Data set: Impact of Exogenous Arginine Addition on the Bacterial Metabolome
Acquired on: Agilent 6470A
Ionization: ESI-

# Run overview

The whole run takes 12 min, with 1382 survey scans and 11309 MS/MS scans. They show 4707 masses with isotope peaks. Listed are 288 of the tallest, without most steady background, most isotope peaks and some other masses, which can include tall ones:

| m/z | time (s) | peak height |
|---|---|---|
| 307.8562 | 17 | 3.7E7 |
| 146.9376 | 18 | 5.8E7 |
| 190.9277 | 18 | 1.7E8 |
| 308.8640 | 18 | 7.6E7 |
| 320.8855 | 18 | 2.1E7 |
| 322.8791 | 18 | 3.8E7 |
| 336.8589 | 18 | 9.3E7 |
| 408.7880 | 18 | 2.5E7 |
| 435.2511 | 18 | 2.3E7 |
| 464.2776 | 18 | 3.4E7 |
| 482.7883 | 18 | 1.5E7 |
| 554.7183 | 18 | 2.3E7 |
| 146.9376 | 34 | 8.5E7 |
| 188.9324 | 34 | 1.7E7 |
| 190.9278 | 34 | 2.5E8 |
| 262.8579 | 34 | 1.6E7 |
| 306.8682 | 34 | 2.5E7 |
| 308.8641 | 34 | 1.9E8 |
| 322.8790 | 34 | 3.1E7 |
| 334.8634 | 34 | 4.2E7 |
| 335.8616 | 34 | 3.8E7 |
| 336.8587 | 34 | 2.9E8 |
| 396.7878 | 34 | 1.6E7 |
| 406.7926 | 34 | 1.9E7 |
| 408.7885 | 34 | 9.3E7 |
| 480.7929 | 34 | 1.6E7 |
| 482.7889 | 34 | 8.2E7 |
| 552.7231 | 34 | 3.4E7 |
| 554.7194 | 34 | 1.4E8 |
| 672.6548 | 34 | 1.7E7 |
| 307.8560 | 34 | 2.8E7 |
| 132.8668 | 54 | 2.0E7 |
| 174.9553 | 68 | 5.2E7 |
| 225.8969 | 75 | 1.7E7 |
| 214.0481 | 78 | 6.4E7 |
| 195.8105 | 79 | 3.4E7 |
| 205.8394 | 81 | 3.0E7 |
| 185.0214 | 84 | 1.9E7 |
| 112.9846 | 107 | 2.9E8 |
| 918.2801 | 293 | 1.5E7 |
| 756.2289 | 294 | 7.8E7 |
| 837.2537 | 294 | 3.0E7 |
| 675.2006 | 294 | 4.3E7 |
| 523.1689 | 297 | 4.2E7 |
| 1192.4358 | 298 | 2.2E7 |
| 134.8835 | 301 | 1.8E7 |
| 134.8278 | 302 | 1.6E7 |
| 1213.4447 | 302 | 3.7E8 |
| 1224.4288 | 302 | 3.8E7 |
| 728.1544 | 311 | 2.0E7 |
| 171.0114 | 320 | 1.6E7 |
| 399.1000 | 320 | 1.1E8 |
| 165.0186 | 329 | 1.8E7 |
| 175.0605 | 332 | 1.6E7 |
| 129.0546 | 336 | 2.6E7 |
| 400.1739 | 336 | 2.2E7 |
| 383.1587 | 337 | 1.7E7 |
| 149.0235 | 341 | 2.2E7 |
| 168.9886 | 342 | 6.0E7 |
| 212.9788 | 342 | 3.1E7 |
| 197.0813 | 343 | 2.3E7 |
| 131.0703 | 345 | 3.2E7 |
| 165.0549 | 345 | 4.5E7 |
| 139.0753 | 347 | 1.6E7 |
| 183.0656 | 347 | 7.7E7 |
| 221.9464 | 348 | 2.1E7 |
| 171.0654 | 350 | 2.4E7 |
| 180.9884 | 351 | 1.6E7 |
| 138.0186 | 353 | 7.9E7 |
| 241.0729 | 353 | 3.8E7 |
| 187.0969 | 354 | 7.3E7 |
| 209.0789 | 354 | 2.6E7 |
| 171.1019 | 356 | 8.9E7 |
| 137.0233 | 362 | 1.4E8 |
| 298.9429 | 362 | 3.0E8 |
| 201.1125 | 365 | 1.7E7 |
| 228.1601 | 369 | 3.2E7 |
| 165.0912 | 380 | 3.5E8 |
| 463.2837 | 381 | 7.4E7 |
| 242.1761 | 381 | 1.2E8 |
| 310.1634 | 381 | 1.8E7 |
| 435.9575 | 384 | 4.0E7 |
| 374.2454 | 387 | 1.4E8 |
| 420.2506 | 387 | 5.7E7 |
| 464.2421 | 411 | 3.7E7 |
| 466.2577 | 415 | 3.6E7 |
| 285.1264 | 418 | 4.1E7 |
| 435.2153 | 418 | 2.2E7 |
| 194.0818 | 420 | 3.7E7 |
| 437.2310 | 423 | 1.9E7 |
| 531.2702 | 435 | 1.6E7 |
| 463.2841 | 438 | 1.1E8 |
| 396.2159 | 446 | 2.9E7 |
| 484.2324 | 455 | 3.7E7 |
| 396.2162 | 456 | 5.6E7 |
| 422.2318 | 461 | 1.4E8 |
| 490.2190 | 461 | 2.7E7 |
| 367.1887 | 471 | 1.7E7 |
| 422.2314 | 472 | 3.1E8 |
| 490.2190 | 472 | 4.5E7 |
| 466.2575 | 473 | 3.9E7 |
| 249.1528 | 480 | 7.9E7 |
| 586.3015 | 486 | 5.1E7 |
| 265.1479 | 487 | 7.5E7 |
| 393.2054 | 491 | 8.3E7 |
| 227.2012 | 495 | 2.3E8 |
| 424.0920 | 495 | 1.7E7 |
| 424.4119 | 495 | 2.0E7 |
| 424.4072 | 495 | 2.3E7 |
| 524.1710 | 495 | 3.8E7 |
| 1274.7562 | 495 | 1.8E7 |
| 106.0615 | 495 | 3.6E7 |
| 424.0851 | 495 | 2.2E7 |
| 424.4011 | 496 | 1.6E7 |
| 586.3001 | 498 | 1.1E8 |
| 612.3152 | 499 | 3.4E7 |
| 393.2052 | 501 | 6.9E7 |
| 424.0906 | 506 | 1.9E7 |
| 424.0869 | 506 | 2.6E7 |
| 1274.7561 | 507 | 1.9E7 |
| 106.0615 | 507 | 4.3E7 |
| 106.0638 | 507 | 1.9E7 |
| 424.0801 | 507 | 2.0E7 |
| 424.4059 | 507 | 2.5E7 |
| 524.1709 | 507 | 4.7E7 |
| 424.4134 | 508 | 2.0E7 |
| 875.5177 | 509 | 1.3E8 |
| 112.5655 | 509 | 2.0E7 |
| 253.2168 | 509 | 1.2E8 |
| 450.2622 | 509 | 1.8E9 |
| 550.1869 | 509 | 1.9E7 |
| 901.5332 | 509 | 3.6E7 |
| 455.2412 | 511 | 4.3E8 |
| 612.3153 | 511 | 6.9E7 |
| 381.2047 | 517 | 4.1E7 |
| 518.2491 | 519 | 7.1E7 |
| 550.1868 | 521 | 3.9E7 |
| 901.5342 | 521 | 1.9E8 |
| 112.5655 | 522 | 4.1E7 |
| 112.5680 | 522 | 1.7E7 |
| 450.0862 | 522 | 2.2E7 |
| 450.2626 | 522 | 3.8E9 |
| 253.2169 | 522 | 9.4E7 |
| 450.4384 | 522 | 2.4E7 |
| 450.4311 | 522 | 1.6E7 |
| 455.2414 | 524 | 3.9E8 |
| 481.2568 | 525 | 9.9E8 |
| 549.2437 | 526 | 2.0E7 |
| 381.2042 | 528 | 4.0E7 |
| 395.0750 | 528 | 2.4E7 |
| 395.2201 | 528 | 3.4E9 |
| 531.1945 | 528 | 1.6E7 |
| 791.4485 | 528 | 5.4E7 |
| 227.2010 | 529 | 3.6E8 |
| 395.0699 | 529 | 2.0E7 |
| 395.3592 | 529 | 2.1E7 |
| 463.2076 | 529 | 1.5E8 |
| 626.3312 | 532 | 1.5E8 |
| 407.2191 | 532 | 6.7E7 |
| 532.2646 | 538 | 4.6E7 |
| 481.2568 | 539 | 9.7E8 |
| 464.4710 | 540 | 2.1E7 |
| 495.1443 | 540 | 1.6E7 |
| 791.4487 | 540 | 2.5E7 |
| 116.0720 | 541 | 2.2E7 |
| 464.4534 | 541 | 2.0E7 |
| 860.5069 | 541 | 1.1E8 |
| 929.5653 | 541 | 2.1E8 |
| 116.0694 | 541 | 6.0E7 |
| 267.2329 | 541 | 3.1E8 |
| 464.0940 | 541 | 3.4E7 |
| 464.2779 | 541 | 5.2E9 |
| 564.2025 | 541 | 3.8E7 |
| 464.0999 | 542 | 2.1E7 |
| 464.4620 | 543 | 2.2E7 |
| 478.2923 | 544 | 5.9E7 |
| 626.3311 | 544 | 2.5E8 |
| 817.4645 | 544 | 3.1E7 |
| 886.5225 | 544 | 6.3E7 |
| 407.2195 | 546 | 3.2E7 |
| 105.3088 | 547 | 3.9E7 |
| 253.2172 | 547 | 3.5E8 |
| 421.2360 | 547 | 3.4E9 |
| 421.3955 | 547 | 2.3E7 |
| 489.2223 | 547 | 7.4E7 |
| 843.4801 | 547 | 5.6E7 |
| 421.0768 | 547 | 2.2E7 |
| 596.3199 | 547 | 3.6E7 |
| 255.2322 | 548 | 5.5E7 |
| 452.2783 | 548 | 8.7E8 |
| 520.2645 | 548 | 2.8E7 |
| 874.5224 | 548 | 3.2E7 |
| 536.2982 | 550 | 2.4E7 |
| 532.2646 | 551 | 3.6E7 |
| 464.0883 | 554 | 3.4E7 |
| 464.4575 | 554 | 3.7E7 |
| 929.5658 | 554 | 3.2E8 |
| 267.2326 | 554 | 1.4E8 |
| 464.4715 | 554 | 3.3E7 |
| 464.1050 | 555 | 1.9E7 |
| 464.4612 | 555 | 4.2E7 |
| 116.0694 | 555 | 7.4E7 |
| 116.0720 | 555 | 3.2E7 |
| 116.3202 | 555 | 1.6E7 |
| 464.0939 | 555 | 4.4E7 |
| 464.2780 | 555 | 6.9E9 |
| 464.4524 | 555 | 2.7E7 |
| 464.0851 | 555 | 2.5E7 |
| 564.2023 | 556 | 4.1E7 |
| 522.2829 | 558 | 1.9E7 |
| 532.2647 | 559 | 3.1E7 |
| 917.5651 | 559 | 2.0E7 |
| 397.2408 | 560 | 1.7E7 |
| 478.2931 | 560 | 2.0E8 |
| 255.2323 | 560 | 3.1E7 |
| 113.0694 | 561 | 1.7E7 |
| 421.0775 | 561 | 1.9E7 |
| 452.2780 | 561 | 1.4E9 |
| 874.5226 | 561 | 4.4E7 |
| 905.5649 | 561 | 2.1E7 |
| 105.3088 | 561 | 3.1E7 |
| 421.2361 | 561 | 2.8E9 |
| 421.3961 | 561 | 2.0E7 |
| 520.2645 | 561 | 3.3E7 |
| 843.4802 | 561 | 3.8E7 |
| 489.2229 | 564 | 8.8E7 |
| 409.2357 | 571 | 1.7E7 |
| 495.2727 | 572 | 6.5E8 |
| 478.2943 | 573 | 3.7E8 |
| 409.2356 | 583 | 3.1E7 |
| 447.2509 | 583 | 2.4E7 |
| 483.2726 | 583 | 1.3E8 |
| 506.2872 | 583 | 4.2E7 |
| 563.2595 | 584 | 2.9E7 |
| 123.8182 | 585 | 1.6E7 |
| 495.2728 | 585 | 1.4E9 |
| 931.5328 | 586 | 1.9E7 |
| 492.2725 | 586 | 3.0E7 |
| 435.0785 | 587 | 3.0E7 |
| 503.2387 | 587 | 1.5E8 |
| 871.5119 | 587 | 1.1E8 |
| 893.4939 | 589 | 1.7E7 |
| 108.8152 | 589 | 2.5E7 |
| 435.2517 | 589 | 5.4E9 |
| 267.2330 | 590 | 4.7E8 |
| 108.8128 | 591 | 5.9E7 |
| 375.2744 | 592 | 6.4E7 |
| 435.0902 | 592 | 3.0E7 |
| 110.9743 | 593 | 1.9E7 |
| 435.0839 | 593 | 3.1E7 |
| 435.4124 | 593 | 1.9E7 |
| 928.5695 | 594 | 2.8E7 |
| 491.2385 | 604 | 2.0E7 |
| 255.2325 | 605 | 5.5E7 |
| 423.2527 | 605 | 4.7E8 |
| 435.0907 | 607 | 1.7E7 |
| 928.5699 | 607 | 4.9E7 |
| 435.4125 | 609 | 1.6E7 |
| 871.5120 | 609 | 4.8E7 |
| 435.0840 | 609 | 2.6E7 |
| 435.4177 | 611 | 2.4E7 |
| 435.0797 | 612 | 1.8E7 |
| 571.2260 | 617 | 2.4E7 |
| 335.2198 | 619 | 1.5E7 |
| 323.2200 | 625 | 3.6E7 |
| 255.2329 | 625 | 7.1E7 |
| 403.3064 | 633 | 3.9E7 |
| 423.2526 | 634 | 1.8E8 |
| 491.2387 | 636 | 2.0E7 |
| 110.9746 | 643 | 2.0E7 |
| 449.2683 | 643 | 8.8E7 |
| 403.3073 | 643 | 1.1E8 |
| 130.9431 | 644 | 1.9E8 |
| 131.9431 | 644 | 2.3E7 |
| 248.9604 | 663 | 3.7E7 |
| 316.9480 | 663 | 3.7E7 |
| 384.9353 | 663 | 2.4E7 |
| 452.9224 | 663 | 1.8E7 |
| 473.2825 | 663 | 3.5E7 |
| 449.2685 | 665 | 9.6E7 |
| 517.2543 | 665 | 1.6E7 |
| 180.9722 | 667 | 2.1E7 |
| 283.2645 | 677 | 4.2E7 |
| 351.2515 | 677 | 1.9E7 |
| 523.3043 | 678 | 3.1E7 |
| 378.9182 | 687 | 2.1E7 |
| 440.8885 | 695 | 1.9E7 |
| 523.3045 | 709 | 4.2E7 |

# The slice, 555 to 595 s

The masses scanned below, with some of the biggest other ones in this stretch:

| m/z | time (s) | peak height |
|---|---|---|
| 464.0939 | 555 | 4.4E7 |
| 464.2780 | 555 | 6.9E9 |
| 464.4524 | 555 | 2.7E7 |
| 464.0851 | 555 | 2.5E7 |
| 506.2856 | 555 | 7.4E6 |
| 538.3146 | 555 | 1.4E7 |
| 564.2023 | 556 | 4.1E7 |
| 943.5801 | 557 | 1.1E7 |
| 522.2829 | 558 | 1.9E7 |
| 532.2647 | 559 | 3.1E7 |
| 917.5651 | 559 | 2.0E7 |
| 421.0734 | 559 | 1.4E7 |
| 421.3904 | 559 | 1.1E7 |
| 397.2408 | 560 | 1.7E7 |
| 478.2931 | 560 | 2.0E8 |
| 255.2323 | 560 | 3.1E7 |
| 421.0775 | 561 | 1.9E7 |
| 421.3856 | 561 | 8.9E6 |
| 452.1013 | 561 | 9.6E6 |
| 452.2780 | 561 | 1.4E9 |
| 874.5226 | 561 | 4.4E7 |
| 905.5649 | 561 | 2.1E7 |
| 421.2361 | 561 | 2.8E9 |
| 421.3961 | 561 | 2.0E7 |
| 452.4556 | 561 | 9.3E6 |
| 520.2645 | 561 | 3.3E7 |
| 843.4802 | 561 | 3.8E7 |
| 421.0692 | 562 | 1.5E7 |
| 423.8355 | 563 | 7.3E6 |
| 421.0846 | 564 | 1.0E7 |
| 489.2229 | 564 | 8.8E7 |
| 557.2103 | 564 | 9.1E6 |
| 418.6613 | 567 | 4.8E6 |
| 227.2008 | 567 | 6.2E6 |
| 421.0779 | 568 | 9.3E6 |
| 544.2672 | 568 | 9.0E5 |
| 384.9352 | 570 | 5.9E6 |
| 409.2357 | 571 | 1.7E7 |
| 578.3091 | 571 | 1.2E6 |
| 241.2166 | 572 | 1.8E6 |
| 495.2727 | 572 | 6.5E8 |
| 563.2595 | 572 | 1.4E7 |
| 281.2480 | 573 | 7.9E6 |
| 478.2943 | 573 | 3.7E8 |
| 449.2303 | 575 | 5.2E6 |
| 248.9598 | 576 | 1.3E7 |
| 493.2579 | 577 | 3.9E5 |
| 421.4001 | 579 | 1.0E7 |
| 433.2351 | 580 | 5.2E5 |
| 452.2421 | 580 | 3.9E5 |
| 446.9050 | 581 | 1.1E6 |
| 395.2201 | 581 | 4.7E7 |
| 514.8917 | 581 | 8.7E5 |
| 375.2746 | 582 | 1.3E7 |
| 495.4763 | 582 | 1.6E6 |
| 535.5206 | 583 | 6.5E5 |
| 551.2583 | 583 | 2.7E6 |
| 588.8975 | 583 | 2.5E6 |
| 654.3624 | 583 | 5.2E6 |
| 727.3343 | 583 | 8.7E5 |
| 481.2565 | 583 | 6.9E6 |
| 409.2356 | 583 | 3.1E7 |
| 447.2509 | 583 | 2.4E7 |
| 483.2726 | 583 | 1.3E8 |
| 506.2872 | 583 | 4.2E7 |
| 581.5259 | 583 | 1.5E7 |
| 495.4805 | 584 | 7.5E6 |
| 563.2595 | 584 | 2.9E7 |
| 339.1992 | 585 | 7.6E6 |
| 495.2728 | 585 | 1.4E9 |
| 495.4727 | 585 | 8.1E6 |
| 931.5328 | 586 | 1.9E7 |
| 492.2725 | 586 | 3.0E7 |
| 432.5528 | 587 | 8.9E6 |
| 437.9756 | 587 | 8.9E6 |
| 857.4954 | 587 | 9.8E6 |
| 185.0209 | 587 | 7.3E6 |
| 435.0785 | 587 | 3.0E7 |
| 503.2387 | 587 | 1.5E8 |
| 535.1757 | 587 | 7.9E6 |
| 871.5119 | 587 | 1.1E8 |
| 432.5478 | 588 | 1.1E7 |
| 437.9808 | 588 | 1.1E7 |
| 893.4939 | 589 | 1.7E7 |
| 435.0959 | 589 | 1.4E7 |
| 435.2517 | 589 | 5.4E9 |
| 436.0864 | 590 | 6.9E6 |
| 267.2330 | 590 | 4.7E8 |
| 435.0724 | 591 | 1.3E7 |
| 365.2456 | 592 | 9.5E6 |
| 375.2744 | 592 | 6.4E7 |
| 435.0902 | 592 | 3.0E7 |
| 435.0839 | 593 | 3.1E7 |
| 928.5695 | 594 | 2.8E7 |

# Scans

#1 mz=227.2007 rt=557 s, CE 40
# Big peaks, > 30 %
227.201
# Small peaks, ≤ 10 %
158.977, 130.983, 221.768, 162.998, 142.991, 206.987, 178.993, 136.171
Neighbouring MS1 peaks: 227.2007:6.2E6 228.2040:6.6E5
Ion formula probably C14H27O2-. May be an in-source fragment.

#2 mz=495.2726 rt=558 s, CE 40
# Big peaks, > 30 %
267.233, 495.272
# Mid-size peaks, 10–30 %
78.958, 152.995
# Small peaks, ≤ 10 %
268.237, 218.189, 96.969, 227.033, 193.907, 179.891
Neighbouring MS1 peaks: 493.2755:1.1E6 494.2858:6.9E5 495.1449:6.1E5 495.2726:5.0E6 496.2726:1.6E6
LPG 17:1, C23H45O9P, [M-H]-; lysophosphatidylglycerol by its class-specific fragments.
Assigned peaks:
- 78.958 = O3P-
- 152.995 = C3H6O5P-
- 267.233 = C17H31O2-
- 495.272 = C23H44O9P- (precursor)

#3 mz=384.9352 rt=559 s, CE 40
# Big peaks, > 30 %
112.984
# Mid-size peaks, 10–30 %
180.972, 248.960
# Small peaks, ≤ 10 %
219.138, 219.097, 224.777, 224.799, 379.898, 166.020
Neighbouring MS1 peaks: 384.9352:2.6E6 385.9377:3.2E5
Probably not a sample metabolite as such: salt cluster ion, C6O6F9Na2-.

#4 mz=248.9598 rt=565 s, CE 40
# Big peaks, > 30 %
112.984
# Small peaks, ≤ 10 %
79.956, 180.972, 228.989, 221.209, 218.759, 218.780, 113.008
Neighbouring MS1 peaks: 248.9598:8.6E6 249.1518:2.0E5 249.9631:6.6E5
The ion is C10H2O6P-. May be an in-source fragment. Much of the strong signal is not assigned to this ion.

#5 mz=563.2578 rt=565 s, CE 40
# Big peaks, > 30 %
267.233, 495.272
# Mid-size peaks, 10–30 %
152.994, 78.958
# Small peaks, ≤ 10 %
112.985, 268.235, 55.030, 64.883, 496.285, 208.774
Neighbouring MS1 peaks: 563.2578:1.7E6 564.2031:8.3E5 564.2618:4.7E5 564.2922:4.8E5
Elutes with scan 2, and together they fit one molecule, C23H45O9P, as [M-H]- there and [M-H+HCOONa]- here. Likely the lipid LPG 17:1 (C23H45O9P, [M-H+HCOONa]-). Another ion of the same compound would help confirm this.
Assigned peaks:
- 78.958 = O3P-
- 267.233 = C17H31O2-

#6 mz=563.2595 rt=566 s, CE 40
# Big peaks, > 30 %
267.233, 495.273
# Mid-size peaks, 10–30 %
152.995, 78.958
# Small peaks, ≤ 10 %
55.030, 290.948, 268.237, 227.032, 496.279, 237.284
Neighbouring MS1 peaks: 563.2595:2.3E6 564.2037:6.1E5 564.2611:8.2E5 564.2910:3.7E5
Comes out with scan 2, and the two masses fit one molecule, C23H45O9P, as [M-H]- there and [M-H+HCOONa]- here. Likely the lipid LPG 17:1 (C23H45O9P, [M-H+HCOONa]-). Another ion of the same compound would help confirm this.
Assigned peaks:
- 78.958 = O3P-
- 267.233 = C17H31O2-

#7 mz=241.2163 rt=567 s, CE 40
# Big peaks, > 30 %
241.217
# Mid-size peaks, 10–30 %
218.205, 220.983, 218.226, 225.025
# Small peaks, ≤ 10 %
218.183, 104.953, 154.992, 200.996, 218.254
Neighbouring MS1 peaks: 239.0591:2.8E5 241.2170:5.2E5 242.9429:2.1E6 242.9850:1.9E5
Ion formula probably C15H29O2-.

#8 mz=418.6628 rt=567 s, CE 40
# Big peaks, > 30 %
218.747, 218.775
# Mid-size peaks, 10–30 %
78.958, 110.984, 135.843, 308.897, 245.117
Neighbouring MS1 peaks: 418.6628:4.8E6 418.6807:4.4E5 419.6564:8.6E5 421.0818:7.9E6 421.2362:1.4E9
Likely inorganic or metal-containing ion.

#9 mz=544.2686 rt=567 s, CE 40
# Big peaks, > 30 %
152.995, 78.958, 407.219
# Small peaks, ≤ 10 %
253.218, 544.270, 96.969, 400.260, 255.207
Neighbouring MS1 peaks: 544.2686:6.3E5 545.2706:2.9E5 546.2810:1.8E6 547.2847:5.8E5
Likely the lipid LPS 18:1 (C24H46NO9P, [M+Na-2H]-). Another ion of the same compound would help confirm this.
Assigned peaks:
- 78.958 = O3P-
- 96.969 = H2O4P-
- 253.218 = C16H29O2-

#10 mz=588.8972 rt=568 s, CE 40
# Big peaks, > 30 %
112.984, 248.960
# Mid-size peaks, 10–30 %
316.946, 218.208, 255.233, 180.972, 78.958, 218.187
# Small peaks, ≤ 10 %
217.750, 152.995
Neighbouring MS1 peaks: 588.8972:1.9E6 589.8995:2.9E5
Likely inorganic or metal-containing ion.

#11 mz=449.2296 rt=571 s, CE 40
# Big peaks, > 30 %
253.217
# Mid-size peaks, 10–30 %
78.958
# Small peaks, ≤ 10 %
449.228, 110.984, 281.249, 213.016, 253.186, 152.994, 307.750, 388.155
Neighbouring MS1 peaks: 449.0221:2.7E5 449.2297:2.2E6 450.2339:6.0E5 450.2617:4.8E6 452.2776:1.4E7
The ion is C21H38O8P-. Class: Glycerophospholipids.
Assigned peaks:
- 78.958 = O3P-
- 110.984 = CH4O4P-
- 253.217 = C16H29O2-
- 449.228 = C21H38O8P- (precursor)

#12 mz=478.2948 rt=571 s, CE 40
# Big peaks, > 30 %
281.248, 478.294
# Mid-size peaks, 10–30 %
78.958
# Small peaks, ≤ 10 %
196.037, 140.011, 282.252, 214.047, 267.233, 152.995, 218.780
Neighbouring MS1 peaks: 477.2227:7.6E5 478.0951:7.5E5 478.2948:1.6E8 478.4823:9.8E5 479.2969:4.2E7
[M-H]- of LPE 18:1, C23H46NO7P (rule-based lipid annotation).
Assigned peaks:
- 78.958 = O3P-
- 140.011 = C2H7NO4P-
- 196.037 = C5H11NO5P-
- 281.248 = C18H33O2-
- 478.294 = C23H45NO7P- (precursor)

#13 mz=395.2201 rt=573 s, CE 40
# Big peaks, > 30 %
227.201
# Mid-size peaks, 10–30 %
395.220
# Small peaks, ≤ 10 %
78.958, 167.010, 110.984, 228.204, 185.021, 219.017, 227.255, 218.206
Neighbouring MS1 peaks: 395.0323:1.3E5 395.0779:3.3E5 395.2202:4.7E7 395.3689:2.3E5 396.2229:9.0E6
Likely formula C18H37O7P ([M-H]-, ion C18H36O7P-). Class: Glycerophospholipids.
Ranked candidates for C18H37O7P [M-H]-:
- 0.14 CCCCCCCCCCCCCC(=O)OCC(O)COP(=O)(O)OC (in silico)
- 0.05 (2-methoxy-3-phosphonooxypropyl) tetradecanoate, CCCCCCCCCCCCCC(=O)OCC(COP(=O)(O)O)OC
- 0.04 CCCCCCCCCCCCCC(=O)OC(CO)COP(=O)(O)OC (in silico)
- 0.77 none of these
Assigned peaks:
- 78.958 = O3P-
- 110.984 = CH4O4P-
- 167.010 = C4H8O5P-
- 227.201 = C14H27O2-
- 395.220 = C18H36O7P- (precursor)

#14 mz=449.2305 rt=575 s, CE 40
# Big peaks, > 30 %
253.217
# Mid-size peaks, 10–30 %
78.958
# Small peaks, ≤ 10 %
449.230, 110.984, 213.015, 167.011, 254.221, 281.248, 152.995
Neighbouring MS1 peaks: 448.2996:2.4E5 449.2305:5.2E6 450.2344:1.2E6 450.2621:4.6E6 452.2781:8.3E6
Lipid PA 18:1 (C21H39O8P, [M-H]-); chains and positions are not fixed.
Assigned peaks:
- 78.958 = O3P-
- 110.984 = CH4O4P-
- 213.015 = C5H10O7P-
- 253.217 = C16H29O2-
- 449.230 = C21H38O8P- (precursor)

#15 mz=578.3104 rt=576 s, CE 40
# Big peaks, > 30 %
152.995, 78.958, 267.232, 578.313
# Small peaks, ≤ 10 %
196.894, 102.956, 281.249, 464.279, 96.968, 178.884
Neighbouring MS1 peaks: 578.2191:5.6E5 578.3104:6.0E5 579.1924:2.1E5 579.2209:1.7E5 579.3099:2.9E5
Lipid PS 21:1 (C27H50NO10P, [M-H]-); chains and positions are not fixed.
Assigned peaks:
- 78.958 = O3P-
- 96.968 = H2O4P-
- 152.995 = C3H6O5P-
- 267.232 = C17H31O2-
- 281.249 = C18H33O2-
- 464.279 = C22H43NO7P-
- 578.313 = C27H49NO10P- (precursor)

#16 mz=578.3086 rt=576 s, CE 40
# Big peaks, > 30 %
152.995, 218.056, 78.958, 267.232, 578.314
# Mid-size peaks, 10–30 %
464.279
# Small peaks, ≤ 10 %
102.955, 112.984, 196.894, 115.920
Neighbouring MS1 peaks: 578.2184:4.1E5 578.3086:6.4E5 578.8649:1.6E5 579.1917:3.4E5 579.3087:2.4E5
Lipid PS 21:1 (C27H50NO10P, [M-H]-); chains and positions are not fixed.
Assigned peaks:
- 78.958 = O3P-
- 152.995 = C3H6O5P-
- 218.056 = C8H13NO4P-
- 267.232 = C17H31O2-
- 464.279 = C22H43NO7P-
- 578.314 = C27H49NO10P- (precursor)

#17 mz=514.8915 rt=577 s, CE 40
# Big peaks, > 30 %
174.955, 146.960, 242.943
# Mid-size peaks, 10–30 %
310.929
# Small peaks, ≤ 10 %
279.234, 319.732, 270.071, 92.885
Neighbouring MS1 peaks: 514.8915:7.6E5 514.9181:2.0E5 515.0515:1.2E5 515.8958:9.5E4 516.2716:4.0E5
Likely inorganic or metal-containing ion. This scan alone may not settle the call.

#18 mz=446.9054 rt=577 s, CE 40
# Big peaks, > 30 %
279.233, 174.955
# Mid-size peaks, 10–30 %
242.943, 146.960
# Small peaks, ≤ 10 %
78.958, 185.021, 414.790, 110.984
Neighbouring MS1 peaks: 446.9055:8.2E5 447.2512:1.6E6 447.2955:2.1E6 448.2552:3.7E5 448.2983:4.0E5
Likely inorganic or metal-containing ion. The spectrum may be mixed.

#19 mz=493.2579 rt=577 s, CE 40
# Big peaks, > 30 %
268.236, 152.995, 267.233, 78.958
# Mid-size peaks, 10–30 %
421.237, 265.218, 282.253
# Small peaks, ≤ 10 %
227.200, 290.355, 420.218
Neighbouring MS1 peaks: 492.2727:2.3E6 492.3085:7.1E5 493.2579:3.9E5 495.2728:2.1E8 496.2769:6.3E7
Ion formula probably C23H42O9P-. Class: Glycerophospholipids. The spectrum may be mixed.
Assigned peaks:
- 78.958 = O3P-
- 152.995 = C3H6O5P-
- 227.200 = C14H27O2-
- 265.218 = C17H29O2-
- 267.233 = C17H31O2-
- 421.237 = C20H38O7P- (loss of C3H4O2)

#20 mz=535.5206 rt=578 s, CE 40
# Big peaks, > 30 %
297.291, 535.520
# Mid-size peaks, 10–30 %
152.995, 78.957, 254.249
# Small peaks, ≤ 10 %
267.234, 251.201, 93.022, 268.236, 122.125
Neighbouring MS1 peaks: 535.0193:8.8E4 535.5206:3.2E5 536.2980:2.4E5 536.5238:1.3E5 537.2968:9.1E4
Likely formula C34H68N2O2 ([M-H]-, ion C34H67N2O2-).
Ranked candidates for C34H68N2O2 [M-H]-:
- 0.31 N-[2-(hexadecanoylamino)ethyl]hexadecanamide, CCCCCCCCCCCCCCCC(=O)NCCNC(=O)CCCCCCCCCCCCCCC
- 0.69 none of these
Assigned peaks:
- 251.201 = C16H27O2-
- 254.249 = C16H32NO-
- 297.291 = C18H37N2O-
- 535.520 = C34H67N2O2- (precursor)

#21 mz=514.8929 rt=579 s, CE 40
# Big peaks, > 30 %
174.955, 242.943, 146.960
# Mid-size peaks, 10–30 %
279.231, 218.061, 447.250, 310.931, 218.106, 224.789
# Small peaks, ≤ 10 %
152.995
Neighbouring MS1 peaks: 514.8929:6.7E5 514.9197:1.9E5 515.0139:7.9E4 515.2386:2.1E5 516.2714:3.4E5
Likely inorganic or metal-containing ion.

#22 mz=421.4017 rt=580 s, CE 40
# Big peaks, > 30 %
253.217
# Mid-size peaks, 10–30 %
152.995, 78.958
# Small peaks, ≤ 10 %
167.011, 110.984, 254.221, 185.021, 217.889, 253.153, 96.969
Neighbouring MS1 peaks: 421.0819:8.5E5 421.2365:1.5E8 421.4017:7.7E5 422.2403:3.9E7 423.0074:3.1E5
Likely formula C28H54O2 ([M-H]-, ion C28H53O2-). Class: Fatty Acyls. The spectrum may be mixed.
Assigned peaks:
- 253.217 = C16H29O2-

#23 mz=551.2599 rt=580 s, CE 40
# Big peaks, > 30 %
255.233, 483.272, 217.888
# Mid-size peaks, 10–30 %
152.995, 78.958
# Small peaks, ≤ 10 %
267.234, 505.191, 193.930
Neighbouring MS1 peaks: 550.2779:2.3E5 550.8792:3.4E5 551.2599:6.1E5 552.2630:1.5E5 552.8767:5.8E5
A weak lead: LPG 16:0, C22H45O9P, [M-H+HCOONa]-. Another ion of the same compound would help confirm this. The spectrum may be mixed.
Assigned peaks:
- 78.958 = O3P-
- 255.233 = C16H31O2-
- 483.272 = C22H44O9P- (loss of CHNaO2)

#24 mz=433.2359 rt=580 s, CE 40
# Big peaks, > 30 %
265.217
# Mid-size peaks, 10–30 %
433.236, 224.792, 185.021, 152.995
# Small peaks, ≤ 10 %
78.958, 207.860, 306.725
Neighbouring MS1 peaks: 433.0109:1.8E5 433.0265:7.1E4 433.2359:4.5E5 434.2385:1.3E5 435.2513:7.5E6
Likely formula C21H39O7P ([M-H]-, ion C21H38O7P-). Class: Glycerophospholipids.
Ranked candidates for C21H39O7P [M-H]-:
- 0.10 CCCCC=CCC=CCCCCCCCC(=O)OCC(O)COP(=O)(O)OC (in silico)
- 0.90 none of these
Assigned peaks:
- 78.958 = O3P-
- 152.995 = C3H6O5P-
- 185.021 = C4H10O6P-
- 265.217 = C17H29O2-
- 433.236 = C21H38O7P- (precursor)

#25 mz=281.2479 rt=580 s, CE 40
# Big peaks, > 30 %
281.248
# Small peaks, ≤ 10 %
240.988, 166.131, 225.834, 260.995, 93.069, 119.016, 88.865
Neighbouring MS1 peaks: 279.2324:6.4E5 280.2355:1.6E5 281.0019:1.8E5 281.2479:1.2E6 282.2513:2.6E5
Comes out with scan 12, whose fragments include this mass, so it may be a piece broken off in the ion source. Going by this scan only: Ion formula probably C18H33O2-. May be an in-source fragment.

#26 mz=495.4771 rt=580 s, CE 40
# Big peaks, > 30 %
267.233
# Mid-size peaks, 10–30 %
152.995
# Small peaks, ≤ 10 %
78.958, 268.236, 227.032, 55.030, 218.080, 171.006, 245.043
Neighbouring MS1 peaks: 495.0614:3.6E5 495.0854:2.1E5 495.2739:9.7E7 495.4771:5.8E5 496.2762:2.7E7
Formula candidates: C32H63O3-, score 0.82. If right, neutral C32H64O3, [M-H]-. The spectrum may be mixed.

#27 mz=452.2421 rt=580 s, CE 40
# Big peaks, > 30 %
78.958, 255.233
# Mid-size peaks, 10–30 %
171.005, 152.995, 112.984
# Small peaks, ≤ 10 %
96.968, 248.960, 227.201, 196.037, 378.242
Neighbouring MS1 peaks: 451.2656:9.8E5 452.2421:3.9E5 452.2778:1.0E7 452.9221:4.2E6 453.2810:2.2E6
Ion formula probably C20H39NO8P-. The spectrum may be mixed.
Assigned peaks:
- 78.958 = O3P-
- 96.968 = H2O4P-
- 152.995 = C3H6O5P-
- 171.005 = C3H8O6P-
- 196.037 = C5H11NO5P-
- 227.201 = C14H27O2-
- 255.233 = C16H31O2-

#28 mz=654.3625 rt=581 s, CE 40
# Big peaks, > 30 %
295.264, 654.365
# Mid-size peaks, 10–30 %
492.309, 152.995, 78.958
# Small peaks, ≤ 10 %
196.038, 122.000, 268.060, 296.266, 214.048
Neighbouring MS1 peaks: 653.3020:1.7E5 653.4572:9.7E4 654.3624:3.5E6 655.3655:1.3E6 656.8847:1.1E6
Precursor loses C6H10O5 to 492.309. Formula candidates: C30H57NO12P-, score 0.61. If right, neutral C30H58NO12P, [M-H]-. Under C30H57NO12P-: fragment formulas: 492.309 C24H47NO7P-, 295.264 C19H35O2-, 196.038 C5H11NO5P-, 152.995 C3H6O5P-, 122.000 C2H5NO3P-, 78.958 O3P-.

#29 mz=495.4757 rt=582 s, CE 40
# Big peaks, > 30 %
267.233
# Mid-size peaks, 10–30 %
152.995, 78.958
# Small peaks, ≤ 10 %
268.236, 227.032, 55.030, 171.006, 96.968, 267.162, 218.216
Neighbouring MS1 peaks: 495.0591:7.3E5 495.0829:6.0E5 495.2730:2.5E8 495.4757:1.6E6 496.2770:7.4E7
Formula candidates: C32H63O3-, score 0.60. If right, neutral C32H64O3, [M-H]-. The spectrum may be mixed.

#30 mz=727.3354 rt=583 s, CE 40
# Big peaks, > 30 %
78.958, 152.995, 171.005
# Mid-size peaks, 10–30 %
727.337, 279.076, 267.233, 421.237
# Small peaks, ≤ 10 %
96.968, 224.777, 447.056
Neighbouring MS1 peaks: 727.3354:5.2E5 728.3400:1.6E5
Formula candidates: C32H56O16P-, score 0.26.

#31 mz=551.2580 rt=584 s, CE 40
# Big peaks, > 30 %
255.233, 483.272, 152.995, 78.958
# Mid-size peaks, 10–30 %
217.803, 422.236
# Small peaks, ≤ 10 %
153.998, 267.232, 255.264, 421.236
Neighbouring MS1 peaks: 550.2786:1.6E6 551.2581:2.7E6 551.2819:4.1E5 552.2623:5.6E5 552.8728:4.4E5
Likely formula C22H45O9P ([M-H+HCOONa]-, ion C23H45NaO11P-). Another ion of the same compound would help confirm this.
Assigned peaks:
- 78.958 = O3P-
- 255.233 = C16H31O2-
- 267.232 = C17H31O2-
- 483.272 = C22H44O9P- (loss of CHNaO2)

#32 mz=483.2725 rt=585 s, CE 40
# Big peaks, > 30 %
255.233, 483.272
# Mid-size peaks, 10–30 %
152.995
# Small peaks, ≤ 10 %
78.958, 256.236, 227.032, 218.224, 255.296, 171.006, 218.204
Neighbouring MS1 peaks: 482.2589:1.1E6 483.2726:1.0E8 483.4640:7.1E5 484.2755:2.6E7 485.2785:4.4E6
Comes out with scan 23, and together they fit one molecule, C22H45O9P, as [M-H+HCOONa]- there and [M-H]- here. Fragments are those of a lysophosphatidylglycerol. Mass fits LPG 16:0, C22H45O9P, as [M-H]-. Branching and the place of the chain on the backbone are not determined.
Assigned peaks:
- 78.958 = O3P-
- 152.995 = C3H6O5P-
- 255.233 = C16H31O2-
- 483.272 = C22H44O9P- (precursor)

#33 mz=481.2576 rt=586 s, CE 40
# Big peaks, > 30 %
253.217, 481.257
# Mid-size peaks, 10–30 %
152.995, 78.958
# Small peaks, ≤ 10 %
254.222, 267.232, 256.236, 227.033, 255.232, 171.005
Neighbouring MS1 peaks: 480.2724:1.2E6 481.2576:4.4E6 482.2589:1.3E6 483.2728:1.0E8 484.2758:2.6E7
[M-H]- of LPG 16:1, C22H43O9P (rule-based lipid annotation).
Assigned peaks:
- 78.958 = O3P-
- 152.995 = C3H6O5P-
- 253.217 = C16H29O2-
- 481.257 = C22H42O9P- (precursor)

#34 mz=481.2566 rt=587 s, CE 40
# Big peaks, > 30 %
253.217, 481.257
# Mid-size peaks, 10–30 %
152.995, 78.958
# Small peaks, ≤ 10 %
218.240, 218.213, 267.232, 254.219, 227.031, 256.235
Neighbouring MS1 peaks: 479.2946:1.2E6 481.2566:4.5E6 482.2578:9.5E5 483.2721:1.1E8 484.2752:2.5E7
lysophosphatidylglycerol; LPG 16:1; C22H43O9P; [M-H]-.
Assigned peaks:
- 78.958 = O3P-
- 152.995 = C3H6O5P-
- 253.217 = C16H29O2-
- 481.257 = C22H42O9P- (precursor)

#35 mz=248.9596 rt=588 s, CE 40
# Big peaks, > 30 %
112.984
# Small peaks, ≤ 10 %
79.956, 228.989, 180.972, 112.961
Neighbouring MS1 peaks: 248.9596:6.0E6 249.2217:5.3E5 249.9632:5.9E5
Ion formula probably C10H2O6P-. May be an in-source fragment. Much of the strong signal is not assigned to this ion.

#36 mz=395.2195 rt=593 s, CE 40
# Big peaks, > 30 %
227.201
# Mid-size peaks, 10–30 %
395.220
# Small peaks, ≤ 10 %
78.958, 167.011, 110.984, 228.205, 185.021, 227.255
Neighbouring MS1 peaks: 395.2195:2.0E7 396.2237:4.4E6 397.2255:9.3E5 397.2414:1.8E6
Likely formula C18H37O7P ([M-H]-, ion C18H36O7P-). Class: Glycerophospholipids.
Ranked candidates for C18H37O7P [M-H]-:
- 0.14 CCCCCCCCCCCCCC(=O)OCC(O)COP(=O)(O)OC (in silico)
- 0.05 (2-methoxy-3-phosphonooxypropyl) tetradecanoate, CCCCCCCCCCCCCC(=O)OCC(COP(=O)(O)O)OC
- 0.04 CCCCCCCCCCCCCC(=O)OC(CO)COP(=O)(O)OC (in silico)
- 0.77 none of these
Assigned peaks:
- 78.958 = O3P-
- 110.984 = CH4O4P-
- 167.011 = C4H8O5P-
- 227.201 = C14H27O2-
- 395.220 = C18H36O7P- (precursor)

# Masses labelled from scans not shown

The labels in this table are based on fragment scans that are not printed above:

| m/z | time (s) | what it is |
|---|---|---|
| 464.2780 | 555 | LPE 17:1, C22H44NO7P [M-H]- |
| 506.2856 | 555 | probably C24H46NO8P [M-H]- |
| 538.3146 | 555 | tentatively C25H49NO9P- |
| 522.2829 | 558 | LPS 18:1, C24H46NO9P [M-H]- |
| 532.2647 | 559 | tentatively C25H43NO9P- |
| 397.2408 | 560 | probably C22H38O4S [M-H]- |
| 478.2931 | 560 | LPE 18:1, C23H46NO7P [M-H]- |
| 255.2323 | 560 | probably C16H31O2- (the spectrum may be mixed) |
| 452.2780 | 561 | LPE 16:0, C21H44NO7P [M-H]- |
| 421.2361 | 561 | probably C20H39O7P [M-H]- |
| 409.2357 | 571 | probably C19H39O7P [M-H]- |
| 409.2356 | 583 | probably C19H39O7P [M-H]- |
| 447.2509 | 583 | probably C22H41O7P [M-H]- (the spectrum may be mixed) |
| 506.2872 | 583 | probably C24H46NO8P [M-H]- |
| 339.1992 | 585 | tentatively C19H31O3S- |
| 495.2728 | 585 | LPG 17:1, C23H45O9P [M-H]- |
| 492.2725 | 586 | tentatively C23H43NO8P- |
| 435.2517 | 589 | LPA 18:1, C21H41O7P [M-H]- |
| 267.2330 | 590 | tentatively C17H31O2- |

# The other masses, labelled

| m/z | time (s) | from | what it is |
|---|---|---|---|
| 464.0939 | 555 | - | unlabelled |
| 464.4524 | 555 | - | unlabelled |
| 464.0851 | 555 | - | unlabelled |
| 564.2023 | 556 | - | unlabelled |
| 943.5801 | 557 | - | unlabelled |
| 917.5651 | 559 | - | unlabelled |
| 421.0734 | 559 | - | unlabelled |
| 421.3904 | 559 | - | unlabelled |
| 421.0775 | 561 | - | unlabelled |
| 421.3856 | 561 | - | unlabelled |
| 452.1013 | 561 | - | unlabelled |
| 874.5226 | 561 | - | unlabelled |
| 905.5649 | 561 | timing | probably [2M-H]- of the molecule that gives 452.2780 (LPE 16:0) |
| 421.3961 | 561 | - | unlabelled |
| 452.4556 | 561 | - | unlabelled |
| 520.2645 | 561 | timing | probably [M-H+HCOONa]- of the molecule that gives 452.2780 (LPE 16:0) |
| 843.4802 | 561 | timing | probably [2M-H]- of the molecule that gives 421.2361 (C20H39O7P) |
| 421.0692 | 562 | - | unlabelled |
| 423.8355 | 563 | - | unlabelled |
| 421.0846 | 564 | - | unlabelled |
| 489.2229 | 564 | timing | probably [M-H+HCOONa]- of the molecule that gives 421.2361 (C20H39O7P) |
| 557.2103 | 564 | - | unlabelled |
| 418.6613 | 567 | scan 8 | probably an inorganic or metal-containing ion |
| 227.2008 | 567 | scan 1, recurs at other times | tentatively C14H27O2- (perhaps background, or a peak's tail) |
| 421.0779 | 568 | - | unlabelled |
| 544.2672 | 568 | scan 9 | likely LPS 18:1, C24H46NO9P [M+Na-2H]- |
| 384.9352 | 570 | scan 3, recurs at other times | probably a salt cluster ion (perhaps background, or a peak's tail) |
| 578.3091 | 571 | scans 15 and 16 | PS 21:1, C27H50NO10P [M-H]- |
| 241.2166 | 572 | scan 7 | tentatively C15H29O2- |
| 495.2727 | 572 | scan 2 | LPG 17:1, C23H45O9P [M-H]- |
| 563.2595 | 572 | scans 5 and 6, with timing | probably [M-H+HCOONa]- of the molecule that gives 495.2727 (LPG 17:1) |
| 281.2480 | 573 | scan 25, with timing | C18H33O2-, probably an in-source fragment of the molecule that gives 478.2943 (LPE 18:1) |
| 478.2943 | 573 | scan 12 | LPE 18:1, C23H46NO7P [M-H]- |
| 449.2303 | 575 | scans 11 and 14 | PA 18:1, C21H39O8P [M-H]- |
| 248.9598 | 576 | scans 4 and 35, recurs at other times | probably C10H2O6P- (the spectrum may be mixed) (perhaps background, or a peak's tail) |
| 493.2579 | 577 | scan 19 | tentatively C23H42O9P- (the spectrum may be mixed) |
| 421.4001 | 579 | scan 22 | probably C28H54O2 [M-H]- (the spectrum may be mixed) |
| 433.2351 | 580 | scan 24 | probably C21H39O7P [M-H]- |
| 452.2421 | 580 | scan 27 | tentatively C20H39NO8P- (the spectrum may be mixed) |
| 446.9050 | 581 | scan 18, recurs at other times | probably an inorganic or metal-containing ion (perhaps background, or a peak's tail) |
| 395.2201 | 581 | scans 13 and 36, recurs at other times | probably C18H37O7P [M-H]- (perhaps background, or a peak's tail) |
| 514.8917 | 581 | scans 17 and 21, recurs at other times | probably an inorganic or metal-containing ion (perhaps background, or a peak's tail) |
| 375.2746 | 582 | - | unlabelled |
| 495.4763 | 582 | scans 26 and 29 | unlabelled |
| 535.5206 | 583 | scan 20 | probably C34H68N2O2 [M-H]- |
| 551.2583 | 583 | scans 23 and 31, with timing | probably [M-H+HCOONa]- of the molecule that gives 483.2726 (LPG 16:0) |
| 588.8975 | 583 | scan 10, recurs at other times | probably an inorganic or metal-containing ion (perhaps background, or a peak's tail) |
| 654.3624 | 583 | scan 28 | unlabelled |
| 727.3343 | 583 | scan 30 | unlabelled |
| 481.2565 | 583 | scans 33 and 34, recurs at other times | LPG 16:1, C22H43O9P [M-H]- (perhaps background, or a peak's tail) |
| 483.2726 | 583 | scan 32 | LPG 16:0, C22H45O9P [M-H]- |
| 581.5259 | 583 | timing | probably [M+HCOO]- of the molecule that gives 535.5206 (C34H68N2O2) |
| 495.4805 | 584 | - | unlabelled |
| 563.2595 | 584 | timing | probably [M-H+HCOONa]- of the molecule that gives 495.2728 (LPG 17:1) |
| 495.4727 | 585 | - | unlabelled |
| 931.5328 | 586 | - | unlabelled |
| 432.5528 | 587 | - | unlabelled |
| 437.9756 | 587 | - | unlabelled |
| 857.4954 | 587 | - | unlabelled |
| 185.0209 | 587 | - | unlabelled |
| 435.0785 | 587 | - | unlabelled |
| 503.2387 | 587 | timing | probably [M-H+HCOONa]- of the molecule that gives 435.2517 (LPA 18:1) |
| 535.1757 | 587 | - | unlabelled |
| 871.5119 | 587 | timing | probably [2M-H]- of the molecule that gives 435.2517 (LPA 18:1) |
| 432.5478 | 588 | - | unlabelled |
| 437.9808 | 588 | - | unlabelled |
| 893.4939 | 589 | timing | probably [2M+Na-2H]- of the molecule that gives 435.2517 (LPA 18:1) |
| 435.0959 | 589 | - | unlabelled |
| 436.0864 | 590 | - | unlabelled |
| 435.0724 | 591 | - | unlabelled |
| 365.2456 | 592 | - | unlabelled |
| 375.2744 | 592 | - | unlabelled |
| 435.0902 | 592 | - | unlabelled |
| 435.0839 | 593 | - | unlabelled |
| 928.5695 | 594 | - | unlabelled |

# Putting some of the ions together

- At 561 s, 3 masses probably come from one molecule, LPE 16:0 (C21H44NO7P): 452.2780 [M-H]-, 520.2645 [M-H+HCOONa]- and 905.5649 [2M-H]-.
- At 561 s, 3 masses probably come from one molecule, C20H39O7P: 421.2361 [M-H]-, 489.2229 [M-H+HCOONa]- and 843.4802 [2M-H]-.
- At 572 s, 2 masses probably come from one molecule, LPG 17:1 (C23H45O9P): 495.2727 [M-H]- and 563.2595 [M-H+HCOONa]-.
- At 573 s, 2 masses probably come from one molecule, LPE 18:1 (C23H46NO7P): 478.2943 [M-H]- and 281.2480 fragment.
- At 583 s, 2 masses probably come from one molecule, C34H68N2O2: 535.5206 [M-H]- and 581.5259 [M+HCOO]-.
- At 583 s, 2 masses probably come from one molecule, LPG 16:0 (C22H45O9P): 483.2726 [M-H]- and 551.2583 [M-H+HCOONa]-.
- At 585 s, 2 masses probably come from one molecule, LPG 17:1 (C23H45O9P): 495.2728 [M-H]- and 563.2595 [M-H+HCOONa]-.
- At 589 s, 4 masses probably come from one molecule, LPA 18:1 (C21H41O7P): 435.2517 [M-H]-, 503.2387 [M-H+HCOONa]-, 871.5119 [2M-H]- and 893.4939 [2M+Na-2H]-.